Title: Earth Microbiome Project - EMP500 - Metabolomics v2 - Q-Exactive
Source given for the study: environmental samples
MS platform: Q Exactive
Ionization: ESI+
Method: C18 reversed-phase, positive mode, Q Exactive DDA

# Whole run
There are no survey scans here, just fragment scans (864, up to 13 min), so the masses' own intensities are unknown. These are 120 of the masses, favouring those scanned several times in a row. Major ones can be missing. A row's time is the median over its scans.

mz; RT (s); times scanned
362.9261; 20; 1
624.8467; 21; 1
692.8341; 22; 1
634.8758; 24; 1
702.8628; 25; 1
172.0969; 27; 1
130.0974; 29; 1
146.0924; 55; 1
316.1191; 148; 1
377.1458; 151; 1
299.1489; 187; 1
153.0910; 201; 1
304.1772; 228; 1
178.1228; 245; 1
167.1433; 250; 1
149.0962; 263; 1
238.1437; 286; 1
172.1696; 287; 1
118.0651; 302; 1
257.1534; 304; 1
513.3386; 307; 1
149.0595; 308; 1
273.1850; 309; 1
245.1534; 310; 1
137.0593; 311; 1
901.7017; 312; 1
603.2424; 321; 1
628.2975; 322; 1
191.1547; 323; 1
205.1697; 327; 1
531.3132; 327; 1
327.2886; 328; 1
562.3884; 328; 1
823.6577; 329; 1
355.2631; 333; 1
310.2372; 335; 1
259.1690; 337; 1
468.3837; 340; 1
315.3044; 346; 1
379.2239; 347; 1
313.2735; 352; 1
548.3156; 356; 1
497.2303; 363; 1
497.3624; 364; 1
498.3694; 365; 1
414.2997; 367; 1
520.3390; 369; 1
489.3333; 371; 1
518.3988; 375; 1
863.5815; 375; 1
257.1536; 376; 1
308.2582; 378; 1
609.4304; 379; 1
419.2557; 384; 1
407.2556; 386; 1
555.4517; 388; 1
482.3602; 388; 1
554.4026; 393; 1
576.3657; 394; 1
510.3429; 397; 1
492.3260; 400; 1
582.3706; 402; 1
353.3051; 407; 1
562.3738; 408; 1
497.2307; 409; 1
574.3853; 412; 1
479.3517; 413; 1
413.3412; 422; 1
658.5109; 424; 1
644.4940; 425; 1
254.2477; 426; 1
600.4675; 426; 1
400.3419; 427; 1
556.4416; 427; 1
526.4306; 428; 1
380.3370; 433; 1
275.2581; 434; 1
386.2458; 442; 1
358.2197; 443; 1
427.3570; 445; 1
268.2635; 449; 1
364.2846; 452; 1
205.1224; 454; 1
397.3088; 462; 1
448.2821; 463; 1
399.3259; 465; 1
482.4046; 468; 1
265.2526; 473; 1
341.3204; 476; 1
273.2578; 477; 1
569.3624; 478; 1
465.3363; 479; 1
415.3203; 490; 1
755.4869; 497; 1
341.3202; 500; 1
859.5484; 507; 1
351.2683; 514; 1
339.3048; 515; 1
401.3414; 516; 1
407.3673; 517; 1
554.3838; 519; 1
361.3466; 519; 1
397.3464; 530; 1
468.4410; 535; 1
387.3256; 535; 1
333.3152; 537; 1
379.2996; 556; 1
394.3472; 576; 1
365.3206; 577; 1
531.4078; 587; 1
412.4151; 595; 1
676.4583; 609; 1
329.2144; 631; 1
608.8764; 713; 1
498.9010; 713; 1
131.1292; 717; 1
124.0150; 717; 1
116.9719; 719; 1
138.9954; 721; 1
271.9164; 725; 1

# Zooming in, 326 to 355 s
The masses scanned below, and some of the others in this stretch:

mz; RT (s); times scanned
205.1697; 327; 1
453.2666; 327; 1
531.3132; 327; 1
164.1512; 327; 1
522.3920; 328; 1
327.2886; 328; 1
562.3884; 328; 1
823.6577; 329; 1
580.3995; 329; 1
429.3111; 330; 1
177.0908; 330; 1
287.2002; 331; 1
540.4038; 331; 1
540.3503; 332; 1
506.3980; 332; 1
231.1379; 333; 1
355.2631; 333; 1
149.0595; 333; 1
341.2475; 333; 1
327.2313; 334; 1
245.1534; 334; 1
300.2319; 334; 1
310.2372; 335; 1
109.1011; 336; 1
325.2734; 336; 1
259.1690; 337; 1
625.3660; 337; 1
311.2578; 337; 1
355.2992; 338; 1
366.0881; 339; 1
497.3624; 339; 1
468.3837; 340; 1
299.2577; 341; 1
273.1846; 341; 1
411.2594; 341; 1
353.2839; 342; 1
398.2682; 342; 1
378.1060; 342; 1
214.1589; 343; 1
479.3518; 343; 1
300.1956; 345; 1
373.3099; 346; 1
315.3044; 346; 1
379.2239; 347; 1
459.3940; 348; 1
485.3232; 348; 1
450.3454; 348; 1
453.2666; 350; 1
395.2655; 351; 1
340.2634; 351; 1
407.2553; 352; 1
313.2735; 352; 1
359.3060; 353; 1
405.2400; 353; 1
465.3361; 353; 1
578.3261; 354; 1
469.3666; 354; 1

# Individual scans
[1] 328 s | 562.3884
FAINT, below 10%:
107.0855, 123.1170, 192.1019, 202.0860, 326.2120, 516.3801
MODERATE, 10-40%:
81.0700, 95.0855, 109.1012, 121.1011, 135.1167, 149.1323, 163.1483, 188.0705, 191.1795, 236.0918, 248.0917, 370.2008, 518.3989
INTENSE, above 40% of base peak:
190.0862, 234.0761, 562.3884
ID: Mass differences fit CO2 to 518.3989. Candidate ion formulas, none certain: C36H52NO4+ 0.86. If C36H52NO4+: assigned product ions: 518.3989 C35H52NO2+, 370.2008 C22H28NO4+, 326.2120 C21H28NO2+, 248.0917 C13H14NO4+, 236.0918 C12H14NO4+, 234.0761 C12H12NO4+, 202.0860 C12H12NO2+, 192.1019 C11H14NO2+, 191.1795 C14H23+, 190.0862 C11H12NO2+, 188.0705 C11H10NO2+, 163.1483 C12H19+, 109.1012 C8H13+, 107.0855 C8H11+, 95.0855 C7H11+, 81.0700 C6H9+. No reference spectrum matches.

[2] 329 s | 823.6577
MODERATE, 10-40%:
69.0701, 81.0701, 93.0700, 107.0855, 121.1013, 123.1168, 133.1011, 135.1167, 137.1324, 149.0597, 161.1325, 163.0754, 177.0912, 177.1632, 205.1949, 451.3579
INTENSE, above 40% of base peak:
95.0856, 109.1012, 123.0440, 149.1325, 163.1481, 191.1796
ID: Small ions: 163.1481 C12H19+, 161.1325 C12H17+, 137.1324 C10H17+, 133.1011 C10H13+, 123.0440 C7H7O2+, 109.1012 C8H13+, 107.0855 C8H11+, 95.0856 C7H11+, 93.0700 C7H9+, 81.0701 C6H9+, 69.0701 C5H9+. Formula: undetermined. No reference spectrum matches.

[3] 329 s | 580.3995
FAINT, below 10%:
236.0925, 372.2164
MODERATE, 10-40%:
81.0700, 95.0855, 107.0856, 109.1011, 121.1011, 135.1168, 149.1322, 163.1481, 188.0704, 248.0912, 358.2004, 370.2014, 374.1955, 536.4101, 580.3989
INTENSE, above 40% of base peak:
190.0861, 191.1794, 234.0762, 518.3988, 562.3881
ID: Best ion formula, uncertain: C36H54NO5+.
Annotated peaks: 580.3989 C36H54NO5+ precursor; 562.3881 C36H52NO4+; 536.4101 C35H54NO3+; 518.3988 C35H52NO2+; 374.1955 C21H28NO5+; 372.2164 C22H30NO4+; 370.2014 C22H28NO4+; 358.2004 C21H28NO4+; 248.0912 C13H14NO4+; 236.0925 C12H14NO4+; 234.0762 C12H12NO4+; 191.1794 C14H23+; 190.0861 C11H12NO2+; 188.0704 C11H10NO2+; 163.1481 C12H19+; 109.1011 C8H13+; 107.0856 C8H11+; 95.0855 C7H11+; 81.0700 C6H9+

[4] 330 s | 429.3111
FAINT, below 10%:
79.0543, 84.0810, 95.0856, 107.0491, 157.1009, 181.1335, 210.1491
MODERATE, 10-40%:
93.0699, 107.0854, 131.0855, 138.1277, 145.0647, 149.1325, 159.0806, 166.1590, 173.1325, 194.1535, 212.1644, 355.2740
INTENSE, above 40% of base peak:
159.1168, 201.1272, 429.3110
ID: The ion is C26H41N2O3+.
Annotated peaks: 429.3110 C26H41N2O3+ precursor; 355.2740 C23H35N2O+; 212.1644 C12H22NO2+; 210.1491 C12H20NO2+; 201.1272 C14H17O+; 194.1535 C12H20NO+; 181.1335 C10H17N2O+; 173.1325 C13H17+; 166.1590 C11H20N+; 159.1168 C12H15+; 159.0806 C11H11O+; 157.1009 C12H13+; 145.0647 C10H9O+; 138.1277 C9H16N+; 131.0855 C10H11+; 107.0854 C8H11+; 107.0491 C7H7O+; 95.0856 C7H11+; 93.0699 C7H9+; 84.0810 C5H10N+; 79.0543 C6H7+

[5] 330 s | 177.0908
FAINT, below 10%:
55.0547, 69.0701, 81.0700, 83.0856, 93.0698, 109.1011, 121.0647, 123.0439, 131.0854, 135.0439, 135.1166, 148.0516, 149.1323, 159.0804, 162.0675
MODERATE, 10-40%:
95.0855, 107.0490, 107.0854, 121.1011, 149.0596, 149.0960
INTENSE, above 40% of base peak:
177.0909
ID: The ion is C11H13O2+.
Annotated peaks: 177.0909 C11H13O2+ precursor; 162.0675 C10H10O2+•; 159.0804 C11H11O+; 149.0960 C10H13O+; 149.0596 C9H9O2+; 135.0439 C8H7O2+; 131.0854 C10H11+; 123.0439 C7H7O2+; 121.0647 C8H9O+; 107.0854 C8H11+; 107.0490 C7H7O+; 95.0855 C7H11+; 93.0698 C7H9+; 81.0700 C6H9+; 69.0701 C5H9+; 55.0547 C4H7+

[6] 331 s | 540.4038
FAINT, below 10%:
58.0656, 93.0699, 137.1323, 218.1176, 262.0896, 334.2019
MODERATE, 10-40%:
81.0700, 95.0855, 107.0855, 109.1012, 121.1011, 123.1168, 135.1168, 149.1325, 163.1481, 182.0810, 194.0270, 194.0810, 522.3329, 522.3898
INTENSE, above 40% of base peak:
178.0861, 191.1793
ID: Formula only (level 4): ion C34H54NO4+; adduct uncertain.
Annotated peaks: 334.2019 C19H28NO4+; 218.1176 C13H16NO2+; 194.0810 C10H12NO3+; 191.1793 C14H23+; 182.0810 C9H12NO3+; 178.0861 C10H12NO2+; 163.1481 C12H19+; 137.1323 C10H17+; 109.1012 C8H13+; 107.0855 C8H11+; 95.0855 C7H11+; 93.0699 C7H9+; 81.0700 C6H9+; 58.0656 C3H8N+

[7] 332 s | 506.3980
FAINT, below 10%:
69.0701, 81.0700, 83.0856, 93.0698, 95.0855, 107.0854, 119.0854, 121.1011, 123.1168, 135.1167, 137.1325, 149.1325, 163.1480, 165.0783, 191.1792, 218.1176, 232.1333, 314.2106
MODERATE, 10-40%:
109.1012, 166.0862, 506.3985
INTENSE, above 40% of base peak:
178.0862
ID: Small ions: 163.1480 C12H19+, 109.1012 C8H13+, 95.0855 C7H11+, 81.0700 C6H9+. Candidate ion formulas, none certain: C34H52NO2+ 0.50. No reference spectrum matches.

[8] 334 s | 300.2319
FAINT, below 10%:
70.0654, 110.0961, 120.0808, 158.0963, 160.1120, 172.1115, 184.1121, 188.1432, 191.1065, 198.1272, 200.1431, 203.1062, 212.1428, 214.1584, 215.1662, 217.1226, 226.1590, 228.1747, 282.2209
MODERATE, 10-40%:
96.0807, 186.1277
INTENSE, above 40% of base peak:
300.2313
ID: The ion is C20H30NO+.
Annotated peaks: 300.2313 C20H30NO+ precursor; 282.2209 C20H28N+; 228.1747 C16H22N+; 226.1590 C16H20N+; 212.1428 C15H18N+; 200.1431 C14H18N+; 188.1432 C13H18N+; 186.1277 C13H16N+; 184.1121 C13H14N+; 160.1120 C11H14N+; 158.0963 C11H12N+; 120.0808 C8H10N+; 110.0961 C7H12N+; 96.0807 C6H10N+; 70.0654 C4H8N+

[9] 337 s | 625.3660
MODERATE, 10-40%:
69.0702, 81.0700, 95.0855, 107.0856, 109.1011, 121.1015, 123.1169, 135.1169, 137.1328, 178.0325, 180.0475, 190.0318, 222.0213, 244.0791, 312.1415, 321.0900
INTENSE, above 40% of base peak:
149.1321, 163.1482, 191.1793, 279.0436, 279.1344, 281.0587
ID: Small ions: 163.1482 C12H19+, 137.1328 C10H17+, 109.1011 C8H13+, 107.0856 C8H11+, 95.0855 C7H11+, 81.0700 C6H9+, 69.0702 C5H9+. Formula: undetermined. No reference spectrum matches.

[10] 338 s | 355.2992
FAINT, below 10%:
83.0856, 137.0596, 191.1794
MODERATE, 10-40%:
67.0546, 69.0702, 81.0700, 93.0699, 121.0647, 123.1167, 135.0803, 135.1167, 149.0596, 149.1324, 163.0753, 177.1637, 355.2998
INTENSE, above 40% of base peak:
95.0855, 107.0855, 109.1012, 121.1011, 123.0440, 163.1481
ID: The ion is C25H39O+. Likely class: Prenol lipids.
Annotated peaks: 355.2998 C25H39O+ precursor; 191.1794 C14H23+; 177.1637 C13H21+; 163.1481 C12H19+; 135.0803 C9H11O+; 121.0647 C8H9O+; 109.1012 C8H13+; 107.0855 C8H11+; 95.0855 C7H11+; 93.0699 C7H9+; 83.0856 C6H11+; 81.0700 C6H9+; 69.0702 C5H9+; 67.0546 C5H7+
Structure candidates for C25H40O2 [M+H-H2O]+, most likely first: CC1(C)CCCC2(C)C1CCC1(C)C(CCc3ccoc3)C(CO)CCC12 14%; 3,7,11,15,19-pentamethylicosa-2,6,10,14,18-pentaenoic acid, CC(C)=CCCC(C)=CCCC(C)=CCCC(C)=CCCC(C)=CC(=O)O 6%; CC1=CCCC2C1(C)CCC(C)C2(C)CCC(CO)CCCc1ccoc1 4%; CC(=CCCC(CO)CCCc1ccoc1)CCC1C(C)=CCCC1(C)C 3%; not listed 73%

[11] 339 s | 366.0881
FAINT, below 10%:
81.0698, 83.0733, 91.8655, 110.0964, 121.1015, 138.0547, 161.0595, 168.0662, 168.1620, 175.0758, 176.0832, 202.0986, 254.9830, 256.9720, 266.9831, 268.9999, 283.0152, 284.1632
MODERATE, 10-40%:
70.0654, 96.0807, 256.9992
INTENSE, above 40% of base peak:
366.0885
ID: Small ions: 138.0547 C7H8NO2+, 110.0964 C7H12N+, 96.0807 C6H10N+, 70.0654 C4H8N+. Commonly read as 70.0654 (proline immonium), though other structures fit. Candidate ion formulas, none certain: C20H17NO4P+ 0.12; C17H17N3NaO3S+ 0.11. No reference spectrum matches.

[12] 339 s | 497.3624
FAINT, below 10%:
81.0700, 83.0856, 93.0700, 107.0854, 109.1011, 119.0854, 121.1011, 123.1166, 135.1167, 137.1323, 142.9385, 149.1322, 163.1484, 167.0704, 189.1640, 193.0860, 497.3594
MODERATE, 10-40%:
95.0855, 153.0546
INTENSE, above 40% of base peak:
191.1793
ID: The ion is C32H49O4+.
Annotated peaks: 497.3594 C32H49O4+ precursor; 191.1793 C14H23+; 153.0546 C8H9O3+; 109.1011 C8H13+; 95.0855 C7H11+

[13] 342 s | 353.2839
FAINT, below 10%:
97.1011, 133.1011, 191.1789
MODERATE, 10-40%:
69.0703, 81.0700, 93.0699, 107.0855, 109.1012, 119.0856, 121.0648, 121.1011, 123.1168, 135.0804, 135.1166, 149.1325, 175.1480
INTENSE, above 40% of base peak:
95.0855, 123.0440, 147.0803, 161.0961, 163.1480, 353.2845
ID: The ion is C25H37O+.
Annotated peaks: 353.2845 C25H37O+ precursor; 191.1789 C14H23+; 175.1480 C13H19+; 163.1480 C12H19+; 161.0961 C11H13O+; 147.0803 C10H11O+; 135.0804 C9H11O+; 133.1011 C10H13+; 121.0648 C8H9O+; 119.0856 C9H11+; 109.1012 C8H13+; 107.0855 C8H11+; 97.1011 C7H13+; 95.0855 C7H11+; 93.0699 C7H9+; 81.0700 C6H9+; 69.0703 C5H9+

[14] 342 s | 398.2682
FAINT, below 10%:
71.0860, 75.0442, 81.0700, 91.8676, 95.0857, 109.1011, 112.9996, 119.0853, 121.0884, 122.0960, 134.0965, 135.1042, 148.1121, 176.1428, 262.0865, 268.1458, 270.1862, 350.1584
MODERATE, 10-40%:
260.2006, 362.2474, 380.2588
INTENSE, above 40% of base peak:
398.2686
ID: The ion is C25H36NO3+.
Annotated peaks: 398.2686 C25H36NO3+ precursor; 380.2588 C25H34NO2+; 362.2474 C25H32NO+; 260.2006 C17H26NO+; 176.1428 C12H18N+; 148.1121 C10H14N+; 134.0965 C9H12N+; 122.0960 C8H12N+; 119.0853 C9H11+; 109.1011 C8H13+; 95.0857 C7H11+; 81.0700 C6H9+

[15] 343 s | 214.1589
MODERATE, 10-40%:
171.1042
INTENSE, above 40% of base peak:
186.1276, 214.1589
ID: Likely formula C15H19N ([M+H]+, ion C15H20N+).
Annotated peaks: 214.1589 C15H20N+ precursor; 186.1276 C13H16N+; 171.1042 C12H13N+•

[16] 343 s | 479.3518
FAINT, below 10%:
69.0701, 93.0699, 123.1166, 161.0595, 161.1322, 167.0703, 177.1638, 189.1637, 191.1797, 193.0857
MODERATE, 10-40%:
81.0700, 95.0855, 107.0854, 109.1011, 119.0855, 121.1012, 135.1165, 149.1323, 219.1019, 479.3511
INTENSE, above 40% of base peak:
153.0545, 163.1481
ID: The ion is C32H47O3+. Likely class: Prenol lipids.
Annotated peaks: 479.3511 C32H47O3+ precursor; 219.1019 C13H15O3+; 193.0857 C11H13O3+; 191.1797 C14H23+; 189.1637 C14H21+; 177.1638 C13H21+; 167.0703 C9H11O3+; 163.1481 C12H19+; 161.1322 C12H17+; 161.0595 C10H9O2+; 153.0545 C8H9O3+; 119.0855 C9H11+; 109.1011 C8H13+; 107.0854 C8H11+; 95.0855 C7H11+; 93.0699 C7H9+; 81.0700 C6H9+; 69.0701 C5H9+

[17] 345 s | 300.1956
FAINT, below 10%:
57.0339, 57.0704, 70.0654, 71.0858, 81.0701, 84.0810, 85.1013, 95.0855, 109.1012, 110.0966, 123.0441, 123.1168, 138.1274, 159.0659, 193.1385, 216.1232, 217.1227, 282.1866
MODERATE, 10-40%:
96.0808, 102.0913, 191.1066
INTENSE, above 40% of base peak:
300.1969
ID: The ion is C19H26NO2+.
Annotated peaks: 300.1969 C19H26NO2+ precursor; 217.1227 C14H17O2+; 191.1066 C12H15O2+; 138.1274 C9H16N+; 123.0441 C7H7O2+; 110.0966 C7H12N+; 109.1012 C8H13+; 102.0913 C5H12NO+; 96.0808 C6H10N+; 95.0855 C7H11+; 85.1013 C6H13+; 84.0810 C5H10N+; 81.0701 C6H9+; 71.0858 C5H11+; 70.0654 C4H8N+; 57.0704 C4H9+; 57.0339 C3H5O+

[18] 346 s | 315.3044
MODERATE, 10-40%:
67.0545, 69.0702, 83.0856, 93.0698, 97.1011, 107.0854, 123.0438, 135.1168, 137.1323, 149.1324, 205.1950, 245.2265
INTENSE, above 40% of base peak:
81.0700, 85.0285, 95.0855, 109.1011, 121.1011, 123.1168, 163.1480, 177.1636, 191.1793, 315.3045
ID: The ion is C23H39+.
Annotated peaks: 315.3045 C23H39+ precursor; 245.2265 C18H29+; 205.1950 C15H25+; 191.1793 C14H23+; 177.1636 C13H21+; 163.1480 C12H19+; 137.1323 C10H17+; 109.1011 C8H13+; 107.0854 C8H11+; 97.1011 C7H13+; 95.0855 C7H11+; 93.0698 C7H9+; 83.0856 C6H11+; 81.0700 C6H9+; 69.0702 C5H9+; 67.0545 C5H7+

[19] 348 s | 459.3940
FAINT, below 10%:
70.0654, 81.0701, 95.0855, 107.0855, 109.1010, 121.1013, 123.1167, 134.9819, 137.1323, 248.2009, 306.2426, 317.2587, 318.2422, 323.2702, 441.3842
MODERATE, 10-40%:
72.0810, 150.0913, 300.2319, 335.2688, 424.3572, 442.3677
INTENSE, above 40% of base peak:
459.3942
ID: Likely formula C29H50N2O2 ([M+H]+, ion C29H51N2O2+).
Annotated peaks: 459.3942 C29H51N2O2+ precursor; 442.3677 C29H48NO2+; 441.3842 C29H49N2O+; 424.3572 C29H46NO+; 335.2688 C20H35N2O2+; 323.2702 C19H35N2O2+; 318.2422 C20H32NO2+; 317.2587 C20H33N2O+; 306.2426 C19H32NO2+; 300.2319 C20H30NO+; 248.2009 C16H26NO+; 150.0913 C9H12NO+; 137.1323 C10H17+; 109.1010 C8H13+; 107.0855 C8H11+; 95.0855 C7H11+; 81.0701 C6H9+; 72.0810 C4H10N+; 70.0654 C4H8N+

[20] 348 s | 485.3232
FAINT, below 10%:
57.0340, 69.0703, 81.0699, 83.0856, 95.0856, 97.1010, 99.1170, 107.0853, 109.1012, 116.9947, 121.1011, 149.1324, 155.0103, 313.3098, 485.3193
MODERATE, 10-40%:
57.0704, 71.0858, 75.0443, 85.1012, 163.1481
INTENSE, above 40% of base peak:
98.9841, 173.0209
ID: Lipid LPG O-17:0 (C23H49O8P, [M+H]+); chains and positions are not fixed.
Annotated peaks: 485.3193 C23H50O8P+ precursor; 173.0209 C3H10O6P+; 163.1481 C12H19+; 155.0103 C3H8O5P+; 98.9841 H4O4P+; 85.1012 C6H13+; 75.0443 C3H7O2+; 71.0858 C5H11+; 57.0704 C4H9+; 57.0340 C3H5O+

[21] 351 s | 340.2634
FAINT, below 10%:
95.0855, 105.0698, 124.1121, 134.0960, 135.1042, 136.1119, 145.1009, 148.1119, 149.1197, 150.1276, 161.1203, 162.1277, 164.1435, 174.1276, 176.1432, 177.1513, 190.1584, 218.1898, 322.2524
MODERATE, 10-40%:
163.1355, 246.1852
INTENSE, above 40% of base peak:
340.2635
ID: Likely formula C23H33NO ([M+H]+, ion C23H34NO+).
Annotated peaks: 340.2635 C23H34NO+ precursor; 322.2524 C23H32N+; 246.1852 C16H24NO+; 218.1898 C15H24N+; 190.1584 C13H20N+; 176.1432 C12H18N+; 174.1276 C12H16N+; 164.1435 C11H18N+; 163.1355 C11H17N+•; 162.1277 C11H16N+; 150.1276 C10H16N+; 148.1119 C10H14N+; 145.1009 C11H13+; 136.1119 C9H14N+; 135.1042 C9H13N+•; 134.0960 C9H12N+; 124.1121 C8H14N+; 105.0698 C8H9+; 95.0855 C7H11+

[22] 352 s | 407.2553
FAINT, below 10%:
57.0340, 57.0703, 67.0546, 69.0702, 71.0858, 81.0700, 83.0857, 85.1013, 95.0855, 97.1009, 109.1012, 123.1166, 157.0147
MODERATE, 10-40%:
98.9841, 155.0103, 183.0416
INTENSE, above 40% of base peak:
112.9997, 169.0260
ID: Likely formula C20H39O6P ([M+H]+, ion C20H40O6P+).
Annotated peaks: 183.0416 C5H12O5P+; 169.0260 C4H10O5P+; 155.0103 C3H8O5P+; 112.9997 CH6O4P+; 98.9841 H4O4P+; 95.0855 C7H11+; 81.0700 C6H9+; 71.0858 C5H11+; 57.0703 C4H9+
Structure candidates, most likely first: CCCCCCCCCCCCCCCC(=O)OCC1COP(=O)(OC)O1 as [M+H]+ (in silico) 16%; CCCCCCCCCCCCCCCC(=O)OCC(O)COP(=O)(O)OC as [M+H-H2O]+ 9%; not listed 75%

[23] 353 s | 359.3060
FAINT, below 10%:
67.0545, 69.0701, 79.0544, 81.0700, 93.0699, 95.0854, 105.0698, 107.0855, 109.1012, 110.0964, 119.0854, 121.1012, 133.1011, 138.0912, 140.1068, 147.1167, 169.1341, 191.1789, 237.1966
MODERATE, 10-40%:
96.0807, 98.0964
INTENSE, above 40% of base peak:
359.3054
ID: Best ion formula, uncertain: C23H39N2O+.
Annotated peaks: 359.3054 C23H39N2O+ precursor; 237.1966 C14H25N2O+; 191.1789 C14H23+; 169.1341 C9H17N2O+; 147.1167 C11H15+; 140.1068 C8H14NO+; 138.0912 C8H12NO+; 133.1011 C10H13+; 119.0854 C9H11+; 110.0964 C7H12N+; 109.1012 C8H13+; 107.0855 C8H11+; 105.0698 C8H9+; 98.0964 C6H12N+; 96.0807 C6H10N+; 95.0854 C7H11+; 93.0699 C7H9+; 81.0700 C6H9+; 79.0544 C6H7+; 69.0701 C5H9+; 67.0545 C5H7+

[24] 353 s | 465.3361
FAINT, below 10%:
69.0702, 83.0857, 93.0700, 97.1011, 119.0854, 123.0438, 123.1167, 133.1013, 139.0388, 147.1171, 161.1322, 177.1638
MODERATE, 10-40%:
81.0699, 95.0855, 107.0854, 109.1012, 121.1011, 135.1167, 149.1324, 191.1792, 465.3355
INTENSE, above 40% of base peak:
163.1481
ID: The ion is C31H45O3+. Likely class: Prenol lipids.
Annotated peaks: 465.3355 C31H45O3+ precursor; 191.1792 C14H23+; 177.1638 C13H21+; 163.1481 C12H19+; 161.1322 C12H17+; 139.0388 C7H7O3+; 119.0854 C9H11+; 109.1012 C8H13+; 107.0854 C8H11+; 95.0855 C7H11+; 93.0700 C7H9+; 83.0857 C6H11+; 81.0699 C6H9+; 69.0702 C5H9+

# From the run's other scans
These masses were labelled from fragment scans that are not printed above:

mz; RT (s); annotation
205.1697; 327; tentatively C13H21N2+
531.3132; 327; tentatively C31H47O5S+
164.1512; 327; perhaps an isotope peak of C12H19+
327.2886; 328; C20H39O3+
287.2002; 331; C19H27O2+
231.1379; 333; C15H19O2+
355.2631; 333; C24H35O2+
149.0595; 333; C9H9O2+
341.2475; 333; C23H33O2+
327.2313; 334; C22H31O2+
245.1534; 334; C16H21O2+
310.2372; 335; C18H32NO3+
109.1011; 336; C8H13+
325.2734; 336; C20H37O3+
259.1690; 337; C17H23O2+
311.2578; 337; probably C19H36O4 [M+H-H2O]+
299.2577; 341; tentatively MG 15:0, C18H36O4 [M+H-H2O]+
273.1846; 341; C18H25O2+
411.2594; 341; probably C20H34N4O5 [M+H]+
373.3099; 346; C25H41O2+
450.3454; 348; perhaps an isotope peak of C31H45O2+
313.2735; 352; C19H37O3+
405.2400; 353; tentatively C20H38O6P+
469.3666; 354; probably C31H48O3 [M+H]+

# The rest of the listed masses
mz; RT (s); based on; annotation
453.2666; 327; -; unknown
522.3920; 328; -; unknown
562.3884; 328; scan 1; unknown
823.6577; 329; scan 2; unknown
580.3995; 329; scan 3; tentatively C36H54NO5+
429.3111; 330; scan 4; C26H41N2O3+
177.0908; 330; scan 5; C11H13O2+
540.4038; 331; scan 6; C34H54NO4+
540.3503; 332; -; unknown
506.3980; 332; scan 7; unknown
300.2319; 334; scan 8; C20H30NO+
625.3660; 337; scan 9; unknown
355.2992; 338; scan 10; C25H39O+
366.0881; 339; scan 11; unknown
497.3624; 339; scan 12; C32H49O4+
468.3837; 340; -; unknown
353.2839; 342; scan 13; C25H37O+
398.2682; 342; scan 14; C25H36NO3+
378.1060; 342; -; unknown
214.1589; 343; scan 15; probably C15H19N [M+H]+
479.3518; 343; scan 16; C32H47O3+
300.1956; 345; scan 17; C19H26NO2+
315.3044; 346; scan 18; C23H39+
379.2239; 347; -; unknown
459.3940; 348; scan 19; probably C29H50N2O2 [M+H]+
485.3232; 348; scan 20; LPG O-17:0, C23H49O8P [M+H]+
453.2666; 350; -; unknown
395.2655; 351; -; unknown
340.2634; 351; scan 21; probably C23H33NO [M+H]+
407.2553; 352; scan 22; probably C20H39O6P [M+H]+
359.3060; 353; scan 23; tentatively C23H39N2O+
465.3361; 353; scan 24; C31H45O3+
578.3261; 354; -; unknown